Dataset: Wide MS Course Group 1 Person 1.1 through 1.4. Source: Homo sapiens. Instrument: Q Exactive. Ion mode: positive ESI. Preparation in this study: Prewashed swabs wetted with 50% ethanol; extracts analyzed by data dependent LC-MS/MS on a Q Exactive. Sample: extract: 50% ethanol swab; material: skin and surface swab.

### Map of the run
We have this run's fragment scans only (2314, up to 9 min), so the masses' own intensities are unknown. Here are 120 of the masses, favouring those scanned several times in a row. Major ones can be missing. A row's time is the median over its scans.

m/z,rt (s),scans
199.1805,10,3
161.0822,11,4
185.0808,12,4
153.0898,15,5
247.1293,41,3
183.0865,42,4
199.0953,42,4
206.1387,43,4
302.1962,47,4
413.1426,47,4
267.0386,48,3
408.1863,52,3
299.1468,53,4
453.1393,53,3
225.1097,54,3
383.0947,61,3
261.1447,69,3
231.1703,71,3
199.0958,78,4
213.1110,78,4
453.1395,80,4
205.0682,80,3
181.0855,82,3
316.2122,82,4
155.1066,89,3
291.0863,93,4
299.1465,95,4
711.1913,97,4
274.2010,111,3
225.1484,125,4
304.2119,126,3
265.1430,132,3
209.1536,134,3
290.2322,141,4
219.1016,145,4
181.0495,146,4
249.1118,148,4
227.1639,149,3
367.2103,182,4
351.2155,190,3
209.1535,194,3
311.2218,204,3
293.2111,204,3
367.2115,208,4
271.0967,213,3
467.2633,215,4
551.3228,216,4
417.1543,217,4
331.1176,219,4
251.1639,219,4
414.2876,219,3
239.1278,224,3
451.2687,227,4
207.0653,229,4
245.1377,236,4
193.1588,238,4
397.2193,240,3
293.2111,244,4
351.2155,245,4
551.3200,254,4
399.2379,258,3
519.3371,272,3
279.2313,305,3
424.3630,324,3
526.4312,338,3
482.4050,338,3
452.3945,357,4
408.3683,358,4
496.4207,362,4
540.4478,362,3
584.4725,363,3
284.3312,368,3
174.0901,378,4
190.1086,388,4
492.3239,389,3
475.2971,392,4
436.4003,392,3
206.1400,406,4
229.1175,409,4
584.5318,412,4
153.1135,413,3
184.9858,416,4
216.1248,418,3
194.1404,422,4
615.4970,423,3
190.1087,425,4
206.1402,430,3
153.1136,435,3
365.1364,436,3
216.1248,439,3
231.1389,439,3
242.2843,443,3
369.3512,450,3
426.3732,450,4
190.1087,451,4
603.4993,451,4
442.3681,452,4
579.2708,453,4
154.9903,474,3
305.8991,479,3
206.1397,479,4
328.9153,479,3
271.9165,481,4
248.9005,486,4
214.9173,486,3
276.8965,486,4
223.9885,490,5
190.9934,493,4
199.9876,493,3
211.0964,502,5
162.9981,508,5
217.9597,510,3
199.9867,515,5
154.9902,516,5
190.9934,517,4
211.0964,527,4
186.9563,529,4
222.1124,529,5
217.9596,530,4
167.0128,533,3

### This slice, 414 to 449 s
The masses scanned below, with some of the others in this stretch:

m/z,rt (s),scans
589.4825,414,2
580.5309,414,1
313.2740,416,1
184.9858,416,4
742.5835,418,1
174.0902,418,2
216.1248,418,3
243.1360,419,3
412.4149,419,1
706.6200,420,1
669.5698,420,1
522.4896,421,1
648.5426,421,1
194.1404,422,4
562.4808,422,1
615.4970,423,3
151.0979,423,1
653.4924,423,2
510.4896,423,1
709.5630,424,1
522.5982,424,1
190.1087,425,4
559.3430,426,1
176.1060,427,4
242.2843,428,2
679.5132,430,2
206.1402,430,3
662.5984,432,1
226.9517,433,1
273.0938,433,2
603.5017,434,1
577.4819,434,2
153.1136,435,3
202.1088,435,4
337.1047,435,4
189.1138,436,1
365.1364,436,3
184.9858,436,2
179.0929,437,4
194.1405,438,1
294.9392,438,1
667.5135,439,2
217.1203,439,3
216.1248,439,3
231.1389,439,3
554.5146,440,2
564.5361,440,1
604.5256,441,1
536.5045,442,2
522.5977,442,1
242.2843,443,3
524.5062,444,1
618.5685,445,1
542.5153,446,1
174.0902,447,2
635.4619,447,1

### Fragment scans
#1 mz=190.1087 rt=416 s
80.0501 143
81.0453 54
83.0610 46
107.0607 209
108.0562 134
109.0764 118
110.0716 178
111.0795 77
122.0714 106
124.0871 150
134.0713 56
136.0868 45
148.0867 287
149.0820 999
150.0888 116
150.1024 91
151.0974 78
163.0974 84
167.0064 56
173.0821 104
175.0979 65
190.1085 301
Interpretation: Composition C9H12N5+; not identified further.
Fragment ions: 80.0501 = C5H6N+; 81.0453 = C4H5N2+; 83.0610 = C4H7N2+; 107.0607 = C6H7N2+ (C3H5N3 lost); 108.0562 = C5H6N3+ (C4H6N2 lost); 109.0764 = C6H9N2+ (C3H3N3 lost); 110.0716 = C5H8N3+ (C4H4N2 lost); 122.0714 = C6H8N3+ (C3H4N2 lost); 124.0871 = C6H10N3+ (C3H2N2 lost); 134.0713 = C7H8N3+ (C2H4N2 lost); 136.0868 = C7H10N3+ (C2H2N2 lost); 148.0867 = C8H10N3+ (CH2N2 lost); 149.0820 = C7H9N4+ (C2H3N lost); 150.1024 = C8H12N3+ (CN2 lost); 151.0974 = C7H11N4+ (C2HN lost); 163.0974 = C8H11N4+ (HCN lost); 173.0821 = C9H9N4+ (NH3 lost); 190.1085 = C9H12N5+ (precursor)

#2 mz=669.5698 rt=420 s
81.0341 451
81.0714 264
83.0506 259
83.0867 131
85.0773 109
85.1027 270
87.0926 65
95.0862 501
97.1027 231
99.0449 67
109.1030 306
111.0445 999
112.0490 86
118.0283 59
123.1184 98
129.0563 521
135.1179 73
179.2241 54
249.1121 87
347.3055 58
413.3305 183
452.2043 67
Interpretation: By mass alone: 111.0445 C6H7O2+, 95.0862 C7H11+, 81.0341 C5H5O+.

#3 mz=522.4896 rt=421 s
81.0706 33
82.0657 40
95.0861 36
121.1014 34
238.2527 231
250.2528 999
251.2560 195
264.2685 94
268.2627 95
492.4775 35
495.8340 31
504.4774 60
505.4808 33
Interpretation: Tentatively the lipid Cer 33:2;O2 (C33H63NO3, [M+H]+).
Fragment ions: 82.0657 = C5H8N+; 238.2527 = C16H32N+; 250.2528 = C17H32N+; 264.2685 = C18H34N+; 504.4774 = C33H62NO2+ (H2O lost)

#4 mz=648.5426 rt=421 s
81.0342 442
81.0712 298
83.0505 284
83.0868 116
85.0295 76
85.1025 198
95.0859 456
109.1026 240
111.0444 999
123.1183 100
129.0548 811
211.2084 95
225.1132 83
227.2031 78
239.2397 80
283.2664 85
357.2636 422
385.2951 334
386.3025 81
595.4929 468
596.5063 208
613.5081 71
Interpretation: By mass alone: 129.0548 C6H9O3+, 111.0444 C6H7O2+, 95.0859 C7H11+, 81.0342 C5H5O+.

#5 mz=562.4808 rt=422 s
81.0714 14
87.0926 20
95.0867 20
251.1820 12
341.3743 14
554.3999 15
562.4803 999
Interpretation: Composition C33H65NNaO4+; not identified further. Another ion of the same compound would help confirm this.

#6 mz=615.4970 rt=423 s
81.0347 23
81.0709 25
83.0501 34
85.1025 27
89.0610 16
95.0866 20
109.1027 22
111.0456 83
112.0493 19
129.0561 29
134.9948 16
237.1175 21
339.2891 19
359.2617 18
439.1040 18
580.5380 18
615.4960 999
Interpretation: Best ion formula, uncertain: C39H67O5+.

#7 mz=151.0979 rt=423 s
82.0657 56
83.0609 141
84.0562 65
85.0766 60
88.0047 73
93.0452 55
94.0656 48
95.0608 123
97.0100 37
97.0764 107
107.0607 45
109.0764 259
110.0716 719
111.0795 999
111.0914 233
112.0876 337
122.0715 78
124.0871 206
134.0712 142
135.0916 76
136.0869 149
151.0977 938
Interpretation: Composition C7H11N4+; not identified further.
Fragment ions: 82.0657 = C5H8N+ (C2H3N3 lost); 83.0609 = C4H7N2+ (C3H4N2 lost); 84.0562 = C3H6N3+ (C4H5N lost); 85.0766 = C4H9N2+ (C3H2N2 lost); 93.0452 = C5H5N2+ (C2H6N2 lost); 94.0656 = C6H8N+ (CH3N3 lost); 95.0608 = C5H7N2+ (C2H4N2 lost); 97.0764 = C5H9N2+ (C2H2N2 lost); 107.0607 = C6H7N2+ (CH4N2 lost); 109.0764 = C6H9N2+ (CH2N2 lost); 110.0716 = C5H8N3+ (C2H3N lost); 111.0914 = C6H11N2+ (CN2 lost); 112.0876 = C5H10N3+ (C2HN lost); 122.0715 = C6H8N3+ (CH3N lost); 124.0871 = C6H10N3+ (HCN lost); 134.0712 = C7H8N3+ (NH3 lost); 151.0977 = C7H11N4+ (precursor)

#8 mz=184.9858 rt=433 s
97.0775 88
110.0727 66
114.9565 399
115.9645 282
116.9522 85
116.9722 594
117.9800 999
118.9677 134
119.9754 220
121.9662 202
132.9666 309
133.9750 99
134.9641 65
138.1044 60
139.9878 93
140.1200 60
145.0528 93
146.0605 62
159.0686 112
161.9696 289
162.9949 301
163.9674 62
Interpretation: Reads as inorganic or metal-containing ion.

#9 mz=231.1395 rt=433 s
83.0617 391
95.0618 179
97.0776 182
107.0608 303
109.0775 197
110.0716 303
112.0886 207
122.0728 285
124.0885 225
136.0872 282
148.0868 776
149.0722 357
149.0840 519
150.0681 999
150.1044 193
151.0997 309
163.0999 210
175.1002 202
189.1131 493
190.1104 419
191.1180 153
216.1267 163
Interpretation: By mass alone: 110.0716 C5H8N3+. Often a marker: 110.0716 (histidine immonium); isomers are possible.

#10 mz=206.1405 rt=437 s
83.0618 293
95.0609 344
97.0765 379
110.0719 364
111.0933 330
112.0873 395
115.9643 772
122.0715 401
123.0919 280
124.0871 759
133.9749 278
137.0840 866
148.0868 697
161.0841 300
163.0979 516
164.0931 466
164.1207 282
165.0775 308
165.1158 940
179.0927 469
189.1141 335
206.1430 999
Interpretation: Losses from the precursor: NH3 to 189.1141, C3H6 to 164.0931, C2H7N to 161.0841. By mass alone: 164.0931 C7H10N5+, 163.0979 C8H11N4+, 148.0868 C8H10N3+, 124.0871 C6H10N3+, 123.0919 C7H11N2+, 122.0715 C6H8N3+, 112.0873 C5H10N3+, 97.0765 C5H9N2+, 95.0609 C5H7N2+.

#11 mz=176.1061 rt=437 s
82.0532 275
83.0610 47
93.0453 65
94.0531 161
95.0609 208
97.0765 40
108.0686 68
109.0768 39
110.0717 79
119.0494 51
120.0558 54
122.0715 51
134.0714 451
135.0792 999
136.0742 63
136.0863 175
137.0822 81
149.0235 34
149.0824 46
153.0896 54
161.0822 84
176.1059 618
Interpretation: By mass alone: 161.0822 C8H9N4+, 137.0822 C6H9N4+, 134.0714 C7H8N3+, 122.0715 C6H8N3+, 120.0558 C6H6N3+, 110.0717 C5H8N3+.

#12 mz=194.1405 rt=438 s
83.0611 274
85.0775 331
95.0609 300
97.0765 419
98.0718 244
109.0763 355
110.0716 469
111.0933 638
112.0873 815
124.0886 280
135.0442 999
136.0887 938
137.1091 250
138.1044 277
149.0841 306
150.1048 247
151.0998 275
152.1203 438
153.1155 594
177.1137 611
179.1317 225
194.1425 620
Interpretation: Composition C9H16N5+; not identified further. This scan alone may not settle the call.

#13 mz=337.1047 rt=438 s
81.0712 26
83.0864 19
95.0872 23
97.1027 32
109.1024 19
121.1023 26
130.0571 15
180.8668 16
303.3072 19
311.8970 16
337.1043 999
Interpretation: Best ion formula, uncertain: C18H18NaO5+.

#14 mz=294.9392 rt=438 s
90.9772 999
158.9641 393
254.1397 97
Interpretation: Reads as salt cluster ion.

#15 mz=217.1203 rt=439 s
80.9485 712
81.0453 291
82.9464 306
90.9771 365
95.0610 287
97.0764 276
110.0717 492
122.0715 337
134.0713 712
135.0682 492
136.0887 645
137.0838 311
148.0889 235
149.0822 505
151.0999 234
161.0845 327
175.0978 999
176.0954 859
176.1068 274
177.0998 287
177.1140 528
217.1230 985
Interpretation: By mass alone: 149.0822 C7H9N4+, 134.0713 C7H8N3+, 122.0715 C6H8N3+, 110.0717 C5H8N3+, 97.0764 C5H9N2+, 95.0610 C5H7N2+, 81.0453 C4H5N2+. Often a marker: 110.0717 (histidine immonium); isomers are possible.

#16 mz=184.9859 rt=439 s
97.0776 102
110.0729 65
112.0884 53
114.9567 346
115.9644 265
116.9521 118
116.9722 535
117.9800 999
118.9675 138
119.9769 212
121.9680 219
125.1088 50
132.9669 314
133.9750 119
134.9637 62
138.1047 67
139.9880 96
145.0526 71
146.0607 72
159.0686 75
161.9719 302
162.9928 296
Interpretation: Reads as inorganic or metal-containing ion.

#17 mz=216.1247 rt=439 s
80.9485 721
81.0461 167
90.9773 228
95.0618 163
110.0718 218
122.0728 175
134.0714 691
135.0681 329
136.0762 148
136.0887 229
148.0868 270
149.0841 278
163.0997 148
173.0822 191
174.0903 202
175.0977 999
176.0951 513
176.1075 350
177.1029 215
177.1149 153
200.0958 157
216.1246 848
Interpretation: Best ion formula, uncertain: C11H14N5+. Another ion of the same compound would help confirm this.

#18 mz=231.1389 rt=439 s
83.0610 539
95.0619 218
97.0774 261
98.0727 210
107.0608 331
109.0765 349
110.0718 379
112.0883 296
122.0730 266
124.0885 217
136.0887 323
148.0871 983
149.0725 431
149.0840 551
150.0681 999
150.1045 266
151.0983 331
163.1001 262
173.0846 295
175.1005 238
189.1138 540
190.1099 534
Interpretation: By mass alone: 109.0765 C6H9N2+, 83.0610 C4H7N2+.

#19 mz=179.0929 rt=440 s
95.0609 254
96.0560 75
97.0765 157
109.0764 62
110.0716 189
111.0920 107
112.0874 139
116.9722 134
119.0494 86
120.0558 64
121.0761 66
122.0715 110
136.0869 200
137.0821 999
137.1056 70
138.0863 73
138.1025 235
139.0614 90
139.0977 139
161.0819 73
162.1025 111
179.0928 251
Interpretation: C8H11N4O+; most likely C8H10N4O as [M+H]+. No structure assigned.
Fragment ions: 95.0609 = C5H7N2+ (C3H4N2O lost); 96.0560 = C4H6N3+ (C4H5NO lost); 97.0765 = C5H9N2+ (C3H2N2O lost); 109.0764 = C6H9N2+ (C2H2N2O lost); 110.0716 = C5H8N3+ (C3H3NO lost); 111.0920 = C6H11N2+ (C2N2O lost); 112.0874 = C5H10N3+ (C3HNO lost); 120.0558 = C6H6N3+ (C2H5NO lost); 121.0761 = C7H9N2+ (CH2N2O lost); 122.0715 = C6H8N3+ (C2H3NO lost); 136.0869 = C7H10N3+ (HNCO lost); 137.0821 = C6H9N4+ (C2H2O lost); 139.0614 = C5H7N4O+ (C3H4 lost); 161.0819 = C8H9N4+ (H2O lost); 179.0928 = C8H11N4O+ (precursor)

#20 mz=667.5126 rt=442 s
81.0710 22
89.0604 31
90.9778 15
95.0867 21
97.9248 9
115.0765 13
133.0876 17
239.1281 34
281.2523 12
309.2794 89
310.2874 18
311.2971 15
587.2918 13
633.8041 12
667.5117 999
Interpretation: By mass alone: 89.0604 C4H9O2+. Often a marker: 89.0604 (polyethylene glycol unit); isomers are possible. Candidate ion formulas, none certain: C39H71O8+ 0.15.

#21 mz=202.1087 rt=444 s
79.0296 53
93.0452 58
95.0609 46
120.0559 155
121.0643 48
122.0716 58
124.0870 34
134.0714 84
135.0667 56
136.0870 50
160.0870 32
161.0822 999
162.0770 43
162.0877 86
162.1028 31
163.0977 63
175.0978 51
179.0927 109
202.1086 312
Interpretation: Composition C10H12N5+; not identified further.
Fragment ions: 79.0296 = C4H3N2+; 93.0452 = C5H5N2+; 95.0609 = C5H7N2+; 120.0559 = C6H6N3+ (C4H6N2 lost); 122.0716 = C6H8N3+ (C4H4N2 lost); 134.0714 = C7H8N3+ (C3H4N2 lost); 135.0667 = C6H7N4+ (C4H5N lost); 136.0870 = C7H10N3+ (C3H2N2 lost); 161.0822 = C8H9N4+ (C2H3N lost); 162.0770 = C7H8N5+ (C3H4 lost); 163.0977 = C8H11N4+ (C2HN lost); 175.0978 = C9H11N4+ (HCN lost); 202.1086 = C10H12N5+ (precursor)

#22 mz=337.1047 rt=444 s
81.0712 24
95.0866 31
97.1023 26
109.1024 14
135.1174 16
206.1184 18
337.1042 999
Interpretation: Best ion formula, uncertain: C18H18NaO5+.
Fragment ions: 95.0866 = C7H11+; 97.1023 = C7H13+; 135.1174 = C10H15+; 337.1042 = C18H18NaO5+ (precursor)

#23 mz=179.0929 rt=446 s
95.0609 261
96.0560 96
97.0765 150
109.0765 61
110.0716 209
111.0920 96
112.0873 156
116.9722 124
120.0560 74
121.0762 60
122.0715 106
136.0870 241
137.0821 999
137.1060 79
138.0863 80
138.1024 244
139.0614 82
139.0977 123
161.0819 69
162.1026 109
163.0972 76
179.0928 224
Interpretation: C8H11N4O+; most likely C8H10N4O as [M+H]+. No structure assigned.
Fragment ions: 95.0609 = C5H7N2+ (C3H4N2O lost); 96.0560 = C4H6N3+ (C4H5NO lost); 97.0765 = C5H9N2+ (C3H2N2O lost); 109.0765 = C6H9N2+ (C2H2N2O lost); 110.0716 = C5H8N3+ (C3H3NO lost); 111.0920 = C6H11N2+ (C2N2O lost); 112.0873 = C5H10N3+ (C3HNO lost); 120.0560 = C6H6N3+ (C2H5NO lost); 121.0762 = C7H9N2+ (CH2N2O lost); 122.0715 = C6H8N3+ (C2H3NO lost); 136.0870 = C7H10N3+ (HNCO lost); 137.0821 = C6H9N4+ (C2H2O lost); 139.0614 = C5H7N4O+ (C3H4 lost); 161.0819 = C8H9N4+ (H2O lost); 179.0928 = C8H11N4O+ (precursor)

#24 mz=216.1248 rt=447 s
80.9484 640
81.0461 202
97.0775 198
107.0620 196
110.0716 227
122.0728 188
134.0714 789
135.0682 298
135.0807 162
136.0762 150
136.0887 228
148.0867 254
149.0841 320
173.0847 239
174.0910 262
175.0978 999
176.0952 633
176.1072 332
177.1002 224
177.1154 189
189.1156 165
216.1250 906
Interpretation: Best ion formula, uncertain: C11H14N5+. Another ion of the same compound would help confirm this. Much of the strong signal is not assigned to this ion.

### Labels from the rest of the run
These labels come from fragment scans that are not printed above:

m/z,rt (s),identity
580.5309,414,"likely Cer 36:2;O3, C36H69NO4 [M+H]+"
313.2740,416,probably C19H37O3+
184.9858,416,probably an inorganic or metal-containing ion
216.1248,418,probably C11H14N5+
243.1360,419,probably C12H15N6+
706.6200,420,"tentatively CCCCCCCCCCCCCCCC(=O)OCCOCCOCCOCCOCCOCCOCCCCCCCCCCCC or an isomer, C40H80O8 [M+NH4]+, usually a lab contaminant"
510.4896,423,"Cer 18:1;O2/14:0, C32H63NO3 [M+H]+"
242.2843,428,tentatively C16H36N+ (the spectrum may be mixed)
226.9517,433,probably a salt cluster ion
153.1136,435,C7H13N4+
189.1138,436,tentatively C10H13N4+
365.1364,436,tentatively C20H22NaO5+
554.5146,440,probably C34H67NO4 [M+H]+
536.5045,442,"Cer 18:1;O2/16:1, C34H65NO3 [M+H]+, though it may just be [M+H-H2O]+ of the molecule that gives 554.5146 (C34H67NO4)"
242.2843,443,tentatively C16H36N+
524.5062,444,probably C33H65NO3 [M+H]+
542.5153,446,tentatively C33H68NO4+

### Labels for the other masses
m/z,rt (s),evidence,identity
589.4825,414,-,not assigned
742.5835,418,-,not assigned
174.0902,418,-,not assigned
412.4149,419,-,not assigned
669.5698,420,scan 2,not assigned
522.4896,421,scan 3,"tentatively Cer 33:2;O2, C33H63NO3 [M+H]+"
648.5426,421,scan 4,not assigned
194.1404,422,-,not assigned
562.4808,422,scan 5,probably C33H65NNaO4+
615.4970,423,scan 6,tentatively C39H67O5+
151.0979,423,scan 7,C7H11N4+
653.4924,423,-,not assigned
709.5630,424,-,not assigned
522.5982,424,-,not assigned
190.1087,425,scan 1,C9H12N5+
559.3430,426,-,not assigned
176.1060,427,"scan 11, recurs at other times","not assigned (perhaps background, or a peak's tail)"
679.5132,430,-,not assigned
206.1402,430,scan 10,not assigned
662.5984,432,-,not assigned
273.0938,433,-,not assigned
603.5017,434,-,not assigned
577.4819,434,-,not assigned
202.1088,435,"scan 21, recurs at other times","C10H12N5+ (perhaps background, or a peak's tail)"
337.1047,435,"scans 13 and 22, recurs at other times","tentatively C18H18NaO5+ (perhaps background, or a peak's tail)"
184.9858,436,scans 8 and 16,probably an inorganic or metal-containing ion
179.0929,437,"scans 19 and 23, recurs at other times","probably C8H10N4O [M+H]+ (perhaps background, or a peak's tail)"
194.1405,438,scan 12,probably C9H16N5+
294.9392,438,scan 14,probably a salt cluster ion
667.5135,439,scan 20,not assigned
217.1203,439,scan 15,not assigned
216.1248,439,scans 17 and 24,tentatively C11H14N5+
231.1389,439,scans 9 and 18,not assigned
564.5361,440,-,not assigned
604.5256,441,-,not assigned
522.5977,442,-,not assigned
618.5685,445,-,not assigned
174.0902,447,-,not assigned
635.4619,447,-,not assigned